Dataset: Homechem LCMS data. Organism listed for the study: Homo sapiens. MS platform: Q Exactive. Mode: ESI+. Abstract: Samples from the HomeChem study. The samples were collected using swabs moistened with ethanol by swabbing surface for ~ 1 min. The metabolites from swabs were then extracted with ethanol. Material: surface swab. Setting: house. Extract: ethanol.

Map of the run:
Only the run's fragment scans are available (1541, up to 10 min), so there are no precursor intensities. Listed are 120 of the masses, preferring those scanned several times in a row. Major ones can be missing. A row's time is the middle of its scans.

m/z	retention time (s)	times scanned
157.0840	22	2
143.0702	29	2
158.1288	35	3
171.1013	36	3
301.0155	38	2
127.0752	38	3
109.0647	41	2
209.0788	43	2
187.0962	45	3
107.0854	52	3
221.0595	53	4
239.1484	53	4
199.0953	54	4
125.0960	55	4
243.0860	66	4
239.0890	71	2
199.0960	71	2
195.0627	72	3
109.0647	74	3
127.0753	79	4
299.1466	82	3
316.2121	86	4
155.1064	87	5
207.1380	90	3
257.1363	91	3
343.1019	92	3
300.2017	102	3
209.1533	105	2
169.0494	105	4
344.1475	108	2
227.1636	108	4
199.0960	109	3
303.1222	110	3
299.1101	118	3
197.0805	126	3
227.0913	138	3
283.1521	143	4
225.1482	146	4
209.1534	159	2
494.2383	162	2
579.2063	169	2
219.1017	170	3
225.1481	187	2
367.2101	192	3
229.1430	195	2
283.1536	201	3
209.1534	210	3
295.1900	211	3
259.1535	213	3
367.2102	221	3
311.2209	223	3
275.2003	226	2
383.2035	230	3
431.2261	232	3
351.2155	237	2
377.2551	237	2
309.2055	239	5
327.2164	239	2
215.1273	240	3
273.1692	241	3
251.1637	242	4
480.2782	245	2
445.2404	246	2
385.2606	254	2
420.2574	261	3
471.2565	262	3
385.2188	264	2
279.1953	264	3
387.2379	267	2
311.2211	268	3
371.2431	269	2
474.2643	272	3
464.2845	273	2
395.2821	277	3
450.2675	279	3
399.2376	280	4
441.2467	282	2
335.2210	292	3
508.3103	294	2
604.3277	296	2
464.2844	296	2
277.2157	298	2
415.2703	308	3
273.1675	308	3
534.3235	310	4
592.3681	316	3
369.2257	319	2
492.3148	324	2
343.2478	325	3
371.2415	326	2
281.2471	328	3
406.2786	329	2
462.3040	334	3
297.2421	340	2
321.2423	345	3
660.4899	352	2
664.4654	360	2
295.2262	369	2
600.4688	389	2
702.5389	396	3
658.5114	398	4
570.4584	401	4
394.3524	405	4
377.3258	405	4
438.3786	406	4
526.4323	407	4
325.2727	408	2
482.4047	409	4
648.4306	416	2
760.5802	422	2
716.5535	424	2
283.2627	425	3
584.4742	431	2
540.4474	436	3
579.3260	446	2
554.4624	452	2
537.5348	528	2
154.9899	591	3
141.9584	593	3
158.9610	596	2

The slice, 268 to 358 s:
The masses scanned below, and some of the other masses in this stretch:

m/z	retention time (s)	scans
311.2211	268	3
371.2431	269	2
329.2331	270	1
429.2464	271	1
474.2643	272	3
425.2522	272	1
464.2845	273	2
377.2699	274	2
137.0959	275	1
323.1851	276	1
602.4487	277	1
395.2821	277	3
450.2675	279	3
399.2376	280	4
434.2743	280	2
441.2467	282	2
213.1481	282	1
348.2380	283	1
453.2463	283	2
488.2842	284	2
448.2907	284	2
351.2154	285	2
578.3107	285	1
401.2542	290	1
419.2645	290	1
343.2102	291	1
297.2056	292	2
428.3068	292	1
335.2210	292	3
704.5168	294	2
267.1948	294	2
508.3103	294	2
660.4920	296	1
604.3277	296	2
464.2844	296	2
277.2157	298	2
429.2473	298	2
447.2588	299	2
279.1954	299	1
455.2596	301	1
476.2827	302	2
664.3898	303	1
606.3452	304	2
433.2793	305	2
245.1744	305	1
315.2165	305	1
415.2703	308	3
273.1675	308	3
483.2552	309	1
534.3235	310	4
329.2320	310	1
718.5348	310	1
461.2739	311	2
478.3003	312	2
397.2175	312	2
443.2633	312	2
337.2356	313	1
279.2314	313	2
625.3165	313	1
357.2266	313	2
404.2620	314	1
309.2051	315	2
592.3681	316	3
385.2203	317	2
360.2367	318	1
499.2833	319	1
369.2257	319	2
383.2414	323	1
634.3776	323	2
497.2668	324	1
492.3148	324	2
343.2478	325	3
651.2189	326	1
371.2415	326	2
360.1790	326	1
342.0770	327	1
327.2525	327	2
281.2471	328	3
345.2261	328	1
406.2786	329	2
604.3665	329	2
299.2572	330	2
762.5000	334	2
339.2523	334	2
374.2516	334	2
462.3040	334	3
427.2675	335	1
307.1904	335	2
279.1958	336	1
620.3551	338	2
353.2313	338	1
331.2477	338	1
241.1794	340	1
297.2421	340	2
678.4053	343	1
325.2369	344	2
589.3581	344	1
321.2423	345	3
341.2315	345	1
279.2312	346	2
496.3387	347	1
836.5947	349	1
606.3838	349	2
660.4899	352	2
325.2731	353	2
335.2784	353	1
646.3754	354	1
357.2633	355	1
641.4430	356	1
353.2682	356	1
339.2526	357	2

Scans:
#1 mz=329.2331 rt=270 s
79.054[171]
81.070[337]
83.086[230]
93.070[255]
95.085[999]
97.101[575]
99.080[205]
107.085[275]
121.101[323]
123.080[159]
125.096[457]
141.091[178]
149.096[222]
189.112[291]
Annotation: C18H33O5+; most likely C18H32O5 as [M+H]+. No structure assigned.
Fragment ions: 189.112 C9H17O4+; 149.096 C10H13O+; 141.091 C8H13O2+; 121.101 C9H13+; 107.085 C8H11+; 99.080 C6H11O+; 97.101 C7H13+; 95.085 C7H11+; 93.070 C7H9+; 83.086 C6H11+; 81.070 C6H9+; 79.054 C6H7+

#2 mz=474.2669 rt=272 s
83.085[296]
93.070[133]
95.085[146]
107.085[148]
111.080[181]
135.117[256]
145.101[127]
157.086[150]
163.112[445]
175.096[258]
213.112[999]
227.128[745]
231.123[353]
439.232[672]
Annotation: Ranked ion formulas (unconfirmed): C23H40NO9+, score 0.21. By mass alone: 163.112 C11H15O+, 157.086 C8H13O3+, 145.101 C11H13+, 135.117 C10H15+, 111.080 C7H11O+, 107.085 C8H11+, 95.085 C7H11+, 93.070 C7H9+, 83.085 C6H11+.

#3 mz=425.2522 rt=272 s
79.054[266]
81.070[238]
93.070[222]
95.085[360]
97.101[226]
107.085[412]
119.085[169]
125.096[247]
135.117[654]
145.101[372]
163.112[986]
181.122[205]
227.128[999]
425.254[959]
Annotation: Ion formula probably C23H37O7+.
Fragment ions: 425.254 precursor; 227.128 C12H19O4+; 181.122 C11H17O2+; 163.112 C11H15O+; 145.101 C11H13+; 135.117 C10H15+; 119.085 C9H11+; 107.085 C8H11+; 97.101 C7H13+; 95.085 C7H11+; 93.070 C7H9+; 81.070 C6H9+; 79.054 C6H7+

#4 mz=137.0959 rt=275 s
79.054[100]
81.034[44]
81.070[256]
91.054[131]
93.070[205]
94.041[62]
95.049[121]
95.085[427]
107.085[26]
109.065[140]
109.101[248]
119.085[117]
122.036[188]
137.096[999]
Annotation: Ion formula C9H13O+; adduct and structure open.
Fragment ions: 137.096 precursor; 119.085 C9H11+ loss of H2O; 109.101 C8H13+ loss of CO; 109.065 C7H9O+ loss of C2H4; 107.085 C8H11+ loss of CH2O; 95.085 C7H11+ loss of C2H2O; 95.049 C6H7O+ loss of C3H6; 94.041 C6H6O+•; 93.070 C7H9+ loss of C2H4O; 91.054 C7H7+ loss of C2H6O; 81.070 C6H9+ loss of C3H4O; 81.034 C5H5O+ loss of C4H8; 79.054 C6H7+ loss of C3H6O

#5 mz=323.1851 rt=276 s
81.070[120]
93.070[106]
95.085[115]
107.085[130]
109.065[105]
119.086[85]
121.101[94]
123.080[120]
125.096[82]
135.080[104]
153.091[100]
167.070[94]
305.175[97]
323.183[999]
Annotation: Ion formula C18H27O5+; adduct and structure open.
Fragment ions: 323.183 precursor; 305.175 C18H25O4+ loss of H2O; 167.070 C9H11O3+; 153.091 C9H13O2+; 121.101 C9H13+; 119.086 C9H11+; 109.065 C7H9O+; 107.085 C8H11+; 95.085 C7H11+; 93.070 C7H9+; 81.070 C6H9+

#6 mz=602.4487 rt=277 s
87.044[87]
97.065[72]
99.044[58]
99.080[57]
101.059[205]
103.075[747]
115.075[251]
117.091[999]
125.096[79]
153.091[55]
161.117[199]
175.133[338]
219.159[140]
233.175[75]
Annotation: C29H64NO11+; most likely C29H60O11 as [M+NH4]+. No structure assigned.
Fragment ions: 233.175 C12H25O4+; 219.159 C11H23O4+; 175.133 C9H19O3+; 161.117 C8H17O3+; 153.091 C9H13O2+; 117.091 C6H13O2+; 115.075 C6H11O2+; 103.075 C5H11O2+; 101.059 C5H9O2+; 99.080 C6H11O+; 99.044 C5H7O2+; 97.065 C6H9O+; 87.044 C4H7O2+

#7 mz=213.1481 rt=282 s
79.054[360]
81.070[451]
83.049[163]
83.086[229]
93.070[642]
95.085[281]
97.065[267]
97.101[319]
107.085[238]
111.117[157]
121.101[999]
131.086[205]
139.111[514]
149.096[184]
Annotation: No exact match. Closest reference: 10-Methoxy-10-oxodecanoic acid, COC(=O)CCCCCCCCC(=O)O ([M+H-H2O]+ 199.1329), shifted by +14.0157 (+CH2). 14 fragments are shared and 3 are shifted. That gives C12H21O3+. The formula is firmer than the structure.
Fragment ions: 149.096 C10H13O+; 139.111 C9H15O+ loss of C3H6O2; 131.086 C10H11+; 121.101 C9H13+ loss of C3H8O3; 111.117 C8H15+; 107.085 C8H11+; 97.101 C7H13+; 97.065 C6H9O+; 95.085 C7H11+; 93.070 C7H9+; 83.086 C6H11+; 83.049 C5H7O+; 81.070 C6H9+; 79.054 C6H7+

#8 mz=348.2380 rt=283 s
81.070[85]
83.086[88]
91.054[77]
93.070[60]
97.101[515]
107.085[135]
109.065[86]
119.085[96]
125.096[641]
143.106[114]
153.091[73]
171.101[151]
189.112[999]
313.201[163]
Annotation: C17H34NO6+; most likely C17H30O6 as [M+NH4]+. No structure assigned. Class: Fatty Acyls.
Fragment ions: 313.201 C17H29O5+ loss of H2O + NH3; 189.112 C9H17O4+; 171.101 C9H15O3+; 153.091 C9H13O2+; 143.106 C8H15O2+; 119.085 C9H11+; 109.065 C7H9O+; 107.085 C8H11+; 97.101 C7H13+; 93.070 C7H9+; 91.054 C7H7+; 83.086 C6H11+; 81.070 C6H9+

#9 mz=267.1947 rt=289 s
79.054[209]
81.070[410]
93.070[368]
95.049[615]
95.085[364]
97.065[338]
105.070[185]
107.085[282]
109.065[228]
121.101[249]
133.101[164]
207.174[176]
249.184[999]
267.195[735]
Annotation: C16H27O3+; most likely C16H26O3 as [M+H]+. No structure assigned.
Ranked candidates for C16H26O3 [M+H]+: 9-(5-propylfuran-2-yl)nonanoic acid, CCCc1ccc(CCCCCCCCC(=O)O)o1 (0.21); 5-Butyl-2-furanoctanoic acid, CCCCc1ccc(CCCCCCCC(=O)O)o1 (0.13); other (0.66)
Fragment ions: 267.195 precursor; 249.184 C16H25O2+ loss of H2O; 207.174 C14H23O+ loss of C2H4O2; 133.101 C10H13+; 121.101 C9H13+; 109.065 C7H9O+; 107.085 C8H11+; 105.070 C8H9+; 97.065 C6H9O+; 95.085 C7H11+; 95.049 C6H7O+; 93.070 C7H9+; 81.070 C6H9+; 79.054 C6H7+

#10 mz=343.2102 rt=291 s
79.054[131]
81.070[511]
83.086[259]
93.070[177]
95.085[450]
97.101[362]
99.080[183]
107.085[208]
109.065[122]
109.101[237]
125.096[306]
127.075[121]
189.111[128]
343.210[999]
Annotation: Ion formula probably C18H31O6+.
Fragment ions: 343.210 precursor; 189.111 C9H17O4+; 127.075 C7H11O2+; 109.101 C8H13+; 109.065 C7H9O+; 107.085 C8H11+; 99.080 C6H11O+; 97.101 C7H13+; 95.085 C7H11+; 93.070 C7H9+; 83.086 C6H11+; 81.070 C6H9+; 79.054 C6H7+

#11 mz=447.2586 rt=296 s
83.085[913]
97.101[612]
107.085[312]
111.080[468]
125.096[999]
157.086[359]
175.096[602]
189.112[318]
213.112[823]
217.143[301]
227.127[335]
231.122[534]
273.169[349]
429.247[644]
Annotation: C22H39O9+; most likely C22H38O9 as [M+H]+. No structure assigned.
Fragment ions: 429.247 C22H37O8+ loss of H2O; 273.169 C14H25O5+; 231.122 C11H19O5+; 227.127 C12H19O4+; 217.143 C11H21O4+; 213.112 C11H17O4+; 189.112 C9H17O4+; 175.096 C8H15O4+; 157.086 C8H13O3+; 111.080 C7H11O+; 107.085 C8H11+; 97.101 C7H13+; 83.085 C6H11+

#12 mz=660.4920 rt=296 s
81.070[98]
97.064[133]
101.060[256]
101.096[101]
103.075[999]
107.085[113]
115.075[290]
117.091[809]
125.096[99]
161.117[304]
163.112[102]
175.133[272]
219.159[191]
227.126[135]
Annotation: C32H70NO12+; most likely C32H66O12 as [M+NH4]+. No structure assigned.
Ranked candidates for C32H66O12 [M+NH4]+: CC(O)COC(C)COC(C)COC(C)COC(C)COC(C)COC(C)COC(C)COC(C)COC(C)COCCO (in silico) (0.08); CC(CO)OCC(C)OCC(C)OCC(C)OCC(C)OCC(C)OCC(C)OCC(C)OCC(C)OCC(C)OCCO (in silico) (0.06); CCOCC(O)COC(C)COC(C)COC(C)COC(C)COC(C)COC(C)COC(C)COC(C)COC(C)CO (0.04); other (0.82)
Fragment ions: 219.159 C11H23O4+; 175.133 C9H19O3+; 163.112 C11H15O+; 161.117 C8H17O3+; 117.091 C6H13O2+; 115.075 C6H11O2+; 107.085 C8H11+; 103.075 C5H11O2+; 101.096 C6H13O+; 101.060 C5H9O2+; 97.064 C6H9O+; 81.070 C6H9+

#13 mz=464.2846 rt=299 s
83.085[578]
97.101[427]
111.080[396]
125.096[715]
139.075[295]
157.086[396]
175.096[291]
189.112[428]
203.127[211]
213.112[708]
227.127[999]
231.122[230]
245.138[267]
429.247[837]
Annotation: Elutes with scan 11, and the two masses fit one molecule, C22H38O9, as [M+H]+ there and [M+NH4]+ here. So this ion is probably C22H42NO9+.
Fragment ions: 429.247 C22H37O8+ loss of H2O + NH3; 245.138 C12H21O5+; 231.122 C11H19O5+; 227.127 C12H19O4+; 213.112 C11H17O4+; 203.127 C10H19O4+; 189.112 C9H17O4+; 175.096 C8H15O4+; 157.086 C8H13O3+; 139.075 C8H11O2+; 111.080 C7H11O+; 97.101 C7H13+; 83.085 C6H11+

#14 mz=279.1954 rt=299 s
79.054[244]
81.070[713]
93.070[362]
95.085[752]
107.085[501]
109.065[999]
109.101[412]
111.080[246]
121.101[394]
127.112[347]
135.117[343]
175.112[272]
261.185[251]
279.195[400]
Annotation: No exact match. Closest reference: 5-hydroxyculmorin, CC1(C)C(O)CCC2(C)C3C(O)CC2(C)C(O)C31 ([M+H-H2O]+ 237.1849), shifted by +42.0106 (+C2H2O). 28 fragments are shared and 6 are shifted. That gives C17H27O3+. Treat the relationship as a lead only.
Fragment ions: 279.195 precursor; 261.185 C17H25O2+ loss of H2O; 175.112 C12H15O+; 135.117 C10H15+; 121.101 C9H13+; 111.080 C7H11O+; 109.101 C8H13+; 109.065 C7H9O+; 107.085 C8H11+; 95.085 C7H11+; 93.070 C7H9+; 81.070 C6H9+; 79.054 C6H7+

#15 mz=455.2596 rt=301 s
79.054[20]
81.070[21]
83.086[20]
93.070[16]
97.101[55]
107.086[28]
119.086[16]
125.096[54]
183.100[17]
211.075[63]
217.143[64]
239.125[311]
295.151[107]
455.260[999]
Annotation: Ion formula C22H40NaO8+; adduct and structure open. This ion alone may not settle the call.
Fragment ions: 455.260 precursor; 295.151 C14H24NaO5+; 239.125 C11H20NaO4+; 217.143 C11H21O4+; 211.075 C14H11O2+; 183.100 C8H16NaO3+; 119.086 C9H11+; 107.086 C8H11+; 97.101 C7H13+; 93.070 C7H9+; 83.086 C6H11+; 81.070 C6H9+; 79.054 C6H7+

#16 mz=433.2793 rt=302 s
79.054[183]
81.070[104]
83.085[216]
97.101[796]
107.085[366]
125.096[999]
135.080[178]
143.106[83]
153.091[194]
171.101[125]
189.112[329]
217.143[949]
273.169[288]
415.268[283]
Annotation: Ion formula probably C22H41O8+.
Fragment ions: 415.268 C22H39O7+ loss of H2O; 273.169 C14H25O5+; 217.143 C11H21O4+; 189.112 C9H17O4+; 171.101 C9H15O3+; 153.091 C9H13O2+; 143.106 C8H15O2+; 107.085 C8H11+; 97.101 C7H13+; 83.085 C6H11+; 81.070 C6H9+; 79.054 C6H7+

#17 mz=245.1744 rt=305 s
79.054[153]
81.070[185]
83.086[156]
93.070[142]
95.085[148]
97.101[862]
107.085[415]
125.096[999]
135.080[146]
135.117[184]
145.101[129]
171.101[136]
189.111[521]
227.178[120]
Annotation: C13H25O4+; most likely C13H24O4 as [M+H]+. No structure assigned.
Fragment ions: 189.111 C9H17O4+ loss of C4H8; 171.101 C9H15O3+ loss of C4H10O; 145.101 C11H13+; 135.117 C10H15+; 107.085 C8H11+; 97.101 C7H13+; 95.085 C7H11+; 93.070 C7H9+; 83.086 C6H11+; 81.070 C6H9+; 79.054 C6H7+

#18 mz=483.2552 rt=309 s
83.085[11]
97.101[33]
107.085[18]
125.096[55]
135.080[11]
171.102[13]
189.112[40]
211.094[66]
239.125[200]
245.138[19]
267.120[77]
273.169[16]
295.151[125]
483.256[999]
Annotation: C23H40NaO9+; most likely C23H40O9 as [M+Na]+. No structure assigned. Class: Glycerolipids.
Ranked candidates for C23H40O9 [M+Na]+: CCOC(=O)CCCCCCCC(=O)OCC(CO)OC(=O)CCCCCCCC(=O)O (in silico) (0.07); CCOC(=O)CCCCCCCC(=O)OCC(O)COC(=O)CCCCCCCC(=O)O (in silico) (0.03); other (0.90)
Fragment ions: 483.256 precursor; 295.151 C14H24NaO5+; 273.169 C14H25O5+; 267.120 C12H20NaO5+; 245.138 C12H21O5+; 239.125 C11H20NaO4+; 211.094 C9H16NaO4+; 189.112 C9H17O4+; 171.102 C9H15O3+; 107.085 C8H11+; 97.101 C7H13+; 83.085 C6H11+

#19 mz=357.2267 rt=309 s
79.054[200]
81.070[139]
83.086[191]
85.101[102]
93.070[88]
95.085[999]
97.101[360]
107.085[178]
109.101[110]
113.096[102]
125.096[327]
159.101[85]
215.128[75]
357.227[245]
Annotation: C19H33O6+; most likely C19H32O6 as [M+H]+. No structure assigned.
Fragment ions: 357.227 precursor; 215.128 C11H19O4+; 159.101 C8H15O3+; 113.096 C7H13O+; 109.101 C8H13+; 107.085 C8H11+; 97.101 C7H13+; 95.085 C7H11+; 93.070 C7H9+; 85.101 C6H13+; 83.086 C6H11+; 81.070 C6H9+; 79.054 C6H7+

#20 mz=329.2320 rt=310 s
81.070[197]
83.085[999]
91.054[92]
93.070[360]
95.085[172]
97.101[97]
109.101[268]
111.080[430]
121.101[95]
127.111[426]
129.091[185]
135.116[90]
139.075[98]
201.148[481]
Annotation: Ion formula C18H33O5+; adduct and structure open.
Fragment ions: 201.148 C11H21O3+; 139.075 C8H11O2+; 135.116 C10H15+; 129.091 C7H13O2+; 127.111 C8H15O+; 121.101 C9H13+; 111.080 C7H11O+; 109.101 C8H13+; 97.101 C7H13+; 95.085 C7H11+; 93.070 C7H9+; 91.054 C7H7+; 83.085 C6H11+; 81.070 C6H9+

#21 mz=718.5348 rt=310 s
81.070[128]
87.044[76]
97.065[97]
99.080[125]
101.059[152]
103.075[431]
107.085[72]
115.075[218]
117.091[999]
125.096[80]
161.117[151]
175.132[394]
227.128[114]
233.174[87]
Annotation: Ranked ion formulas (unconfirmed): C39H77NO8P+, score 0.43; C41H72N3O7+, score 0.15. By mass alone: 161.117 C8H17O3+, 117.091 C6H13O2+, 115.075 C6H11O2+, 107.085 C8H11+, 103.075 C5H11O2+, 101.059 C5H9O2+, 99.080 C6H11O+, 97.065 C6H9O+, 87.044 C4H7O2+, 81.070 C6H9+.

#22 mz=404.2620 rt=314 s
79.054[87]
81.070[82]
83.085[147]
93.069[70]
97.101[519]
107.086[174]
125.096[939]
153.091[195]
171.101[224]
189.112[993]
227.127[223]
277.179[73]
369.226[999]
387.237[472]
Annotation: C20H38NO7+; most likely C20H34O7 as [M+NH4]+. No structure assigned.
Fragment ions: 387.237 C20H35O7+ loss of NH3; 369.226 C20H33O6+ loss of H2O + NH3; 277.179 C17H25O3+; 227.127 C12H19O4+; 189.112 C9H17O4+; 171.101 C9H15O3+; 153.091 C9H13O2+; 107.086 C8H11+; 97.101 C7H13+; 93.069 C7H9+; 83.085 C6H11+; 81.070 C6H9+; 79.054 C6H7+

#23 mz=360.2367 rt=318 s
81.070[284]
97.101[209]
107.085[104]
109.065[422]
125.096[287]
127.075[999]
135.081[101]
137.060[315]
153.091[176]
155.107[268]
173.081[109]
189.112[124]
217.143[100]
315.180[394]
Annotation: Ion formula probably C18H34NO6+.
Fragment ions: 315.180 C16H27O6+ loss of C2H7N; 217.143 C11H21O4+; 189.112 C9H17O4+; 173.081 C8H13O4+; 155.107 C9H15O2+; 153.091 C9H13O2+; 137.060 C8H9O2+; 127.075 C7H11O2+; 109.065 C7H9O+; 107.085 C8H11+; 97.101 C7H13+; 81.070 C6H9+

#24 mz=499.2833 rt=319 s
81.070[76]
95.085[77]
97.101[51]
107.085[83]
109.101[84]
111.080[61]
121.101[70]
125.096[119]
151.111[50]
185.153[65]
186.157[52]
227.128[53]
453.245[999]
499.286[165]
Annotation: By mass alone: 151.111 C10H15O+, 121.101 C9H13+, 111.080 C7H11O+, 109.101 C8H13+, 107.085 C8H11+, 97.101 C7H13+, 95.085 C7H11+, 81.070 C6H9+.

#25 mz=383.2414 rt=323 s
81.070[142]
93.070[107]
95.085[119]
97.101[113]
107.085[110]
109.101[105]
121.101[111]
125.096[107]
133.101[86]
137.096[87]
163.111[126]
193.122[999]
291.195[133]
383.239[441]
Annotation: Ion formula probably C21H35O6+. This ion alone may not settle the call.
Fragment ions: 383.239 precursor; 291.195 C18H27O3+ loss of C3H8O3; 193.122 C12H17O2+; 163.111 C11H15O+; 137.096 C9H13O+; 133.101 C10H13+; 121.101 C9H13+; 109.101 C8H13+; 107.085 C8H11+; 97.101 C7H13+; 95.085 C7H11+; 93.070 C7H9+; 81.070 C6H9+

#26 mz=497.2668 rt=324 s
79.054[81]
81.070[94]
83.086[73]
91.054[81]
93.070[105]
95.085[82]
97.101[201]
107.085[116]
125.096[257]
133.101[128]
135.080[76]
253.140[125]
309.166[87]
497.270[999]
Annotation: By mass alone: 133.101 C10H13+, 107.085 C8H11+, 97.101 C7H13+, 95.085 C7H11+, 93.070 C7H9+, 91.054 C7H7+, 83.086 C6H11+, 81.070 C6H9+, 79.054 C6H7+. Possible markers: 91.054 (benzyl or tropylium).

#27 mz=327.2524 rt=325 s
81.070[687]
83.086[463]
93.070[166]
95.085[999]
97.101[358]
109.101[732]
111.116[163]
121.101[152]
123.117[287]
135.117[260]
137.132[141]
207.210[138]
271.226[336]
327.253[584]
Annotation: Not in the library, but it fragments like MG 18:2 offset by -28.0313 = -C2H4. (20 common, 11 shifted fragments) Formula C19H34O4, [M+H]+. The link is tentative.
Fragment ions: 327.253 precursor; 137.132 C10H17+; 135.117 C10H15+; 123.117 C9H15+; 121.101 C9H13+; 111.116 C8H15+; 109.101 C8H13+; 97.101 C7H13+; 95.085 C7H11+; 93.070 C7H9+; 83.086 C6H11+; 81.070 C6H9+

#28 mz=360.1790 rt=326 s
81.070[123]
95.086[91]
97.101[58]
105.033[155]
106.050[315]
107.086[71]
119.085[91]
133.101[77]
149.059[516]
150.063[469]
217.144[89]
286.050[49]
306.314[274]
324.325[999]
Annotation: By mass alone: 133.101 C10H13+, 119.085 C9H11+, 107.086 C8H11+, 106.050 C3H8NO3+, 97.101 C7H13+, 95.086 C7H11+, 81.070 C6H9+.

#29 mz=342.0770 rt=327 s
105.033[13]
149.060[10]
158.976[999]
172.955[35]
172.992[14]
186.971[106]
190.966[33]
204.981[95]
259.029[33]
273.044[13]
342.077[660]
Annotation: C15H17Cl2N3O2, seen as [M+H]+. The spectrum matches Propiconazole, CCCC1COC(Cn2cncn2)(c2ccc(Cl)cc2Cl)O1 (MSI level 2).
Fragment ions: 342.077 precursor; 273.044 C13H15Cl2O2+ loss of C2H3N3; 259.029 C12H13Cl2O2+ loss of C3H5N3; 204.981 C8H7Cl2O2+; 190.966 C7H5Cl2O2+; 186.971 C8H5Cl2O+; 172.955 C7H3Cl2O+; 158.976 C7H5Cl2+

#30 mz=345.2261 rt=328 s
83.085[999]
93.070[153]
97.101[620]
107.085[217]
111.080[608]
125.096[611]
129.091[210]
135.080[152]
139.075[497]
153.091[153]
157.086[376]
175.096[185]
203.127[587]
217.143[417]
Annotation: C18H33O6+; most likely C18H32O6 as [M+H]+. No structure assigned. Class: Fatty Acyls.
Fragment ions: 217.143 C11H21O4+; 203.127 C10H19O4+; 175.096 C8H15O4+; 157.086 C8H13O3+; 153.091 C9H13O2+; 139.075 C8H11O2+; 129.091 C7H13O2+; 111.080 C7H11O+; 107.085 C8H11+; 97.101 C7H13+; 93.070 C7H9+; 83.085 C6H11+

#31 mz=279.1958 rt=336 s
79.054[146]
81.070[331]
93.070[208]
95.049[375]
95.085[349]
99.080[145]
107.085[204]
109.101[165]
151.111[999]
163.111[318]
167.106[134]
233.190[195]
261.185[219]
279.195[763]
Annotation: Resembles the [M+H]+ spectrum of FA 18:3;O (m/z 295.2268); the precursor differs by -CH4. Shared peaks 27, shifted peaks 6. That gives C17H26O3 ([M+H]+). The link is tentative.
Fragment ions: 279.195 precursor; 261.185 C17H25O2+ loss of H2O; 233.190 C16H25O+ loss of CH2O2; 163.111 C11H15O+; 151.111 C10H15O+; 109.101 C8H13+; 107.085 C8H11+; 99.080 C6H11O+; 95.085 C7H11+; 95.049 C6H7O+; 93.070 C7H9+; 81.070 C6H9+; 79.054 C6H7+

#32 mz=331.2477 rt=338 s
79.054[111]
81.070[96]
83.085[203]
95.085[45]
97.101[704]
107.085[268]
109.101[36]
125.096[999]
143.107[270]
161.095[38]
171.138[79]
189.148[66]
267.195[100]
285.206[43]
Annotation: C18H35O5+; most likely C18H34O5 as [M+H]+. No structure assigned. Class: Fatty Acyls.
Ranked candidates for C18H34O5 [M+H]+: CCOC(=O)CCCCCCCOC(=O)CCCCCCCO (in silico) (0.09); O=C(O)CCCCCCCCCOC(=O)CCCCCCCO (in silico) (0.03); other (0.88)
Fragment ions: 285.206 C16H29O4+ loss of C2H6O; 267.195 C16H27O3+; 189.148 C10H21O3+; 171.138 C10H19O2+; 143.107 C8H15O2+; 107.085 C8H11+; 97.101 C7H13+; 95.085 C7H11+; 83.085 C6H11+; 81.070 C6H9+; 79.054 C6H7+

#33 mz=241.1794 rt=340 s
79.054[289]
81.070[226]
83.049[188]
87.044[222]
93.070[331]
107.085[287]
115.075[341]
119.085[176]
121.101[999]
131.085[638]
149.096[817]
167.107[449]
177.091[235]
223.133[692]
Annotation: Ion formula C14H25O3+; adduct and structure open.
Fragment ions: 167.107 C10H15O2+ loss of C4H10O; 131.085 C10H11+; 121.101 C9H13+; 119.085 C9H11+; 115.075 C6H11O2+; 107.085 C8H11+; 93.070 C7H9+; 87.044 C4H7O2+; 83.049 C5H7O+; 81.070 C6H9+; 79.054 C6H7+

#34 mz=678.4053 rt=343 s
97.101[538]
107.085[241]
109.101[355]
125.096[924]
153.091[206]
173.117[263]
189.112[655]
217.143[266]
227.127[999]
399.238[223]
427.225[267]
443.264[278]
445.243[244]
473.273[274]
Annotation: C33H60NO13+; most likely C33H56O13 as [M+NH4]+. No structure assigned.
Fragment ions: 473.273 C24H41O9+; 445.243 C22H37O9+; 443.264 C23H39O8+; 399.238 C21H35O7+; 227.127 C12H19O4+; 217.143 C11H21O4+; 189.112 C9H17O4+; 173.117 C9H17O3+; 153.091 C9H13O2+; 109.101 C8H13+; 107.085 C8H11+; 97.101 C7H13+

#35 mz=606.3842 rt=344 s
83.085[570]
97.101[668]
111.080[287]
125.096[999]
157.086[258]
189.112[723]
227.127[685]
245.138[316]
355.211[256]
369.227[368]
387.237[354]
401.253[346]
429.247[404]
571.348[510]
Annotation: C30H56NO11+; most likely C30H52O11 as [M+NH4]+. No structure assigned.
Fragment ions: 571.348 C30H51O10+ loss of H2O + NH3; 429.247 C22H37O8+; 401.253 C21H37O7+; 387.237 C20H35O7+; 369.227 C20H33O6+; 355.211 C19H31O6+; 245.138 C12H21O5+; 227.127 C12H19O4+; 189.112 C9H17O4+; 157.086 C8H13O3+; 111.080 C7H11O+; 97.101 C7H13+; 83.085 C6H11+

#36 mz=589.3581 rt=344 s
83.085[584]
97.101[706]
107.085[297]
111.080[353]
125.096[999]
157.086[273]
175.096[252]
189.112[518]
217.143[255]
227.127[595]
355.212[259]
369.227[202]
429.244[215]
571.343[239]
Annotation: C30H53O11+; most likely C30H52O11 as [M+H]+. No structure assigned.
Fragment ions: 369.227 C20H33O6+; 355.212 C19H31O6+; 227.127 C12H19O4+; 217.143 C11H21O4+; 189.112 C9H17O4+; 175.096 C8H15O4+; 157.086 C8H13O3+; 111.080 C7H11O+; 107.085 C8H11+; 97.101 C7H13+; 83.085 C6H11+

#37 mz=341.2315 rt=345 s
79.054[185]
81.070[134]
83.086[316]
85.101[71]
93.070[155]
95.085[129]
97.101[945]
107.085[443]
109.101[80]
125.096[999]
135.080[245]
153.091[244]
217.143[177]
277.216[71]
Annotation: Ion formula C19H33O5+; adduct and structure open.
Fragment ions: 277.216 C18H29O2+ loss of CH2O2 + H2O; 217.143 C11H21O4+; 153.091 C9H13O2+; 109.101 C8H13+; 107.085 C8H11+; 97.101 C7H13+; 95.085 C7H11+; 93.070 C7H9+; 85.101 C6H13+; 83.086 C6H11+; 81.070 C6H9+; 79.054 C6H7+

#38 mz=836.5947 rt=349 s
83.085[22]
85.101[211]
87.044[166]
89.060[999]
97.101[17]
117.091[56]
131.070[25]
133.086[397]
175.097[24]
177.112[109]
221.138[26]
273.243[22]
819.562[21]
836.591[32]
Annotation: C40H86NO16+; most likely C40H82O16 as [M+NH4]+. No structure assigned.
Ranked candidates for C40H82O16 [M+NH4]+: CCCCCCCCCCOCCOCCOCCOCCOCCOCCOCCOCCOCCOCCOCCOCCOCCOCCOCCO (0.43); other (0.57)
Fragment ions: 836.591 precursor; 177.112 C8H17O4+; 133.086 C6H13O3+; 117.091 C6H13O2+; 89.060 C4H9O2+; 87.044 C4H7O2+; 85.101 C6H13+

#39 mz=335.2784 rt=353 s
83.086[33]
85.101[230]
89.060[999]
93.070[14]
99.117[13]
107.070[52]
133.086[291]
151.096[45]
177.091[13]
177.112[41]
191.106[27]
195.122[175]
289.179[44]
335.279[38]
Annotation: Ion formula C18H39O5+; adduct and structure open. Class: Organooxygen compounds.
Fragment ions: 335.279 precursor; 195.122 C8H19O5+; 151.096 C6H15O4+; 107.070 C4H11O3+; 85.101 C6H13+

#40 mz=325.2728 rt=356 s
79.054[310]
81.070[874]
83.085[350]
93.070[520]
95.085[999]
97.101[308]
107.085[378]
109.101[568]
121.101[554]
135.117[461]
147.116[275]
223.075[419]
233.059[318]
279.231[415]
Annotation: Ion formula C20H37O3+; adduct and structure open. Class: Fatty Acyls.
Fragment ions: 279.231 C18H31O2+ loss of C2H6O; 147.116 C11H15+; 135.117 C10H15+; 121.101 C9H13+; 109.101 C8H13+; 107.085 C8H11+; 97.101 C7H13+; 95.085 C7H11+; 93.070 C7H9+; 83.085 C6H11+; 81.070 C6H9+; 79.054 C6H7+

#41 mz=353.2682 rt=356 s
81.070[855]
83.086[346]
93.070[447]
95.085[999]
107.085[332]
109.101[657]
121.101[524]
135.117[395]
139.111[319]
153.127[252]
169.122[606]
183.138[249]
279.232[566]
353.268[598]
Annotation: Ion formula C21H37O4+; adduct and structure open.
Fragment ions: 353.268 precursor; 279.232 C18H31O2+ loss of C3H6O2; 183.138 C11H19O2+; 169.122 C10H17O2+; 153.127 C10H17O+; 139.111 C9H15O+; 135.117 C10H15+; 121.101 C9H13+; 109.101 C8H13+; 107.085 C8H11+; 95.085 C7H11+; 93.070 C7H9+; 83.086 C6H11+; 81.070 C6H9+

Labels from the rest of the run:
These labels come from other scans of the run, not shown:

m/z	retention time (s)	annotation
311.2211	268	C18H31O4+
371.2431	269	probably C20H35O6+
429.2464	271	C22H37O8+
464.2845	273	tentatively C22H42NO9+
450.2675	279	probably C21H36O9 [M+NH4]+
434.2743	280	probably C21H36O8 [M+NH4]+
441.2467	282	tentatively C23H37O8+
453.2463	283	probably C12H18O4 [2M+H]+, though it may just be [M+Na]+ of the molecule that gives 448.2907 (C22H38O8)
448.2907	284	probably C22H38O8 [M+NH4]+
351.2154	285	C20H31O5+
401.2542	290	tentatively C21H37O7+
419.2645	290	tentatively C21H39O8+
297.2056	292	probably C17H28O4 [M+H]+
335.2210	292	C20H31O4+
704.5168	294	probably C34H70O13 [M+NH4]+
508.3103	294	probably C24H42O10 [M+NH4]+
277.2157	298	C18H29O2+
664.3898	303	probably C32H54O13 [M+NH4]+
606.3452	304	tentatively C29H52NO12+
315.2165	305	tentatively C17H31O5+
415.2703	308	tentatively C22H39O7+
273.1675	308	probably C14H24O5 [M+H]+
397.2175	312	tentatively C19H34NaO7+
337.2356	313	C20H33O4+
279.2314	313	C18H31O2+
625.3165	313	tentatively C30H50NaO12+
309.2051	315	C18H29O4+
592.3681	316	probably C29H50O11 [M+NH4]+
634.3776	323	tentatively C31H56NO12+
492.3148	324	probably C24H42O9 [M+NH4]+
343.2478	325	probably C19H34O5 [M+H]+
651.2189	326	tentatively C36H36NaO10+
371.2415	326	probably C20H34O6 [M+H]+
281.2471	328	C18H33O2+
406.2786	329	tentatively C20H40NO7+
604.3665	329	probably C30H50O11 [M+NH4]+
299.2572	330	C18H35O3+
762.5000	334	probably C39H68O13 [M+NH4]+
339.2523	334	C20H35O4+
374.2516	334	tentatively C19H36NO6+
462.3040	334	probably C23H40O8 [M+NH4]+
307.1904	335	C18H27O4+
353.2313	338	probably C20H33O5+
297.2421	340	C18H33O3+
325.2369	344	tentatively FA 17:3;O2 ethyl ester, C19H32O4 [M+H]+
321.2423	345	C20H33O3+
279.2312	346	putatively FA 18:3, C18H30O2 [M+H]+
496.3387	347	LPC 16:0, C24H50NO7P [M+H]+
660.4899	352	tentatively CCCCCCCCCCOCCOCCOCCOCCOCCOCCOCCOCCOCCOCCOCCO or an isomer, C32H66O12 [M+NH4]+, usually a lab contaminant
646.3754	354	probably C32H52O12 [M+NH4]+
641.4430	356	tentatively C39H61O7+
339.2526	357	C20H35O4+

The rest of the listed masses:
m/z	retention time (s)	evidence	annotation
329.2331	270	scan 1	probably C18H32O5 [M+H]+
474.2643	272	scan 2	no label
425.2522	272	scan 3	tentatively C23H37O7+
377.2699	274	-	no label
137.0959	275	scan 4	C9H13O+
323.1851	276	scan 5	C18H27O5+
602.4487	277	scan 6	probably C29H60O11 [M+NH4]+
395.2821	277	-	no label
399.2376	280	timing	probably [M+H-H2O]+ of the molecule that gives 434.2743 (C21H36O8)
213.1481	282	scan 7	C12H21O3+
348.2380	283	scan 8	probably C17H30O6 [M+NH4]+
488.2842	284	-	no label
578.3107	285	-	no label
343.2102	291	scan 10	tentatively C18H31O6+
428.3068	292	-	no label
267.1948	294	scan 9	probably C16H26O3 [M+H]+
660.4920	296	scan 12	probably C32H66O12 [M+NH4]+
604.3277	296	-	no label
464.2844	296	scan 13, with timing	probably [M+NH4]+ of the molecule that gives 447.2588 (C22H38O9)
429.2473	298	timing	probably [M+H-H2O]+ of the molecule that gives 447.2588 (C22H38O9)
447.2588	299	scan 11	probably C22H38O9 [M+H]+
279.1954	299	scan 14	C17H27O3+
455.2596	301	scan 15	probably C22H40NaO8+
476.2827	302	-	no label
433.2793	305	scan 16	tentatively C22H41O8+
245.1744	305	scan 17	probably C13H24O4 [M+H]+
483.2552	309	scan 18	probably C23H40O9 [M+Na]+
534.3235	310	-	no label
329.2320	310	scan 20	C18H33O5+
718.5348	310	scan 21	no label
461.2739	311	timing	probably [M+H]+ of the molecule that gives 483.2552 (C23H40O9)
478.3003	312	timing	probably [M+NH4]+ of the molecule that gives 483.2552 (C23H40O9)
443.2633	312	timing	probably [M+H-H2O]+ of the molecule that gives 483.2552 (C23H40O9)
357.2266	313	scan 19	probably C19H32O6 [M+H]+
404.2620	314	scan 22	probably C20H34O7 [M+NH4]+
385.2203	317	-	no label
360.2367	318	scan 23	tentatively C18H34NO6+
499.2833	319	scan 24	no label
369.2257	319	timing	probably [M+H-H2O]+ of the molecule that gives 404.2620 (C20H34O7)
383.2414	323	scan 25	tentatively C21H35O6+
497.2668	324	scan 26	no label
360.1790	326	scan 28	no label
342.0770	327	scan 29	putatively Propiconazole, C15H17Cl2N3O2 [M+H]+
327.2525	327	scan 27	probably C19H34O4 [M+H]+
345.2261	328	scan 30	probably C18H32O6 [M+H]+
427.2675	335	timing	probably [M+H-H2O]+ of the molecule that gives 462.3040 (C23H40O8)
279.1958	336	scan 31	probably C17H26O3 [M+H]+
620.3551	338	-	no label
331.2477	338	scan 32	probably C18H34O5 [M+H]+
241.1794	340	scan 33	C14H25O3+
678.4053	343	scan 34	probably C33H56O13 [M+NH4]+
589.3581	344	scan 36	probably C30H52O11 [M+H]+
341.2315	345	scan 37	C19H33O5+
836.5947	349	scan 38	probably C40H82O16 [M+NH4]+, in a PEG-type series, so probably a contaminant
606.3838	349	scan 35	probably C30H52O11 [M+NH4]+
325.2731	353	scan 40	C20H37O3+
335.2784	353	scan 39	C18H39O5+
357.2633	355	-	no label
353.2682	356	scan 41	C21H37O4+

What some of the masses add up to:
- At 280 s, 2 masses probably come from one molecule, C21H36O8: 434.2743 [M+NH4]+ and 399.2376 [M+H-H2O]+.
- At 299 s, 3 masses probably come from one molecule, C22H38O9: 447.2588 [M+H]+, 464.2844 [M+NH4]+ and 429.2473 [M+H-H2O]+.
- At 309 s, 4 masses probably come from one molecule, C23H40O9: 483.2552 [M+Na]+, 461.2739 [M+H]+, 478.3003 [M+NH4]+ and 443.2633 [M+H-H2O]+.
- At 314 s, 2 masses probably come from one molecule, C20H34O7: 404.2620 [M+NH4]+ and 369.2257 [M+H-H2O]+.
- At 334 s, 2 masses probably come from one molecule, C23H40O8: 462.3040 [M+NH4]+ and 427.2675 [M+H-H2O]+.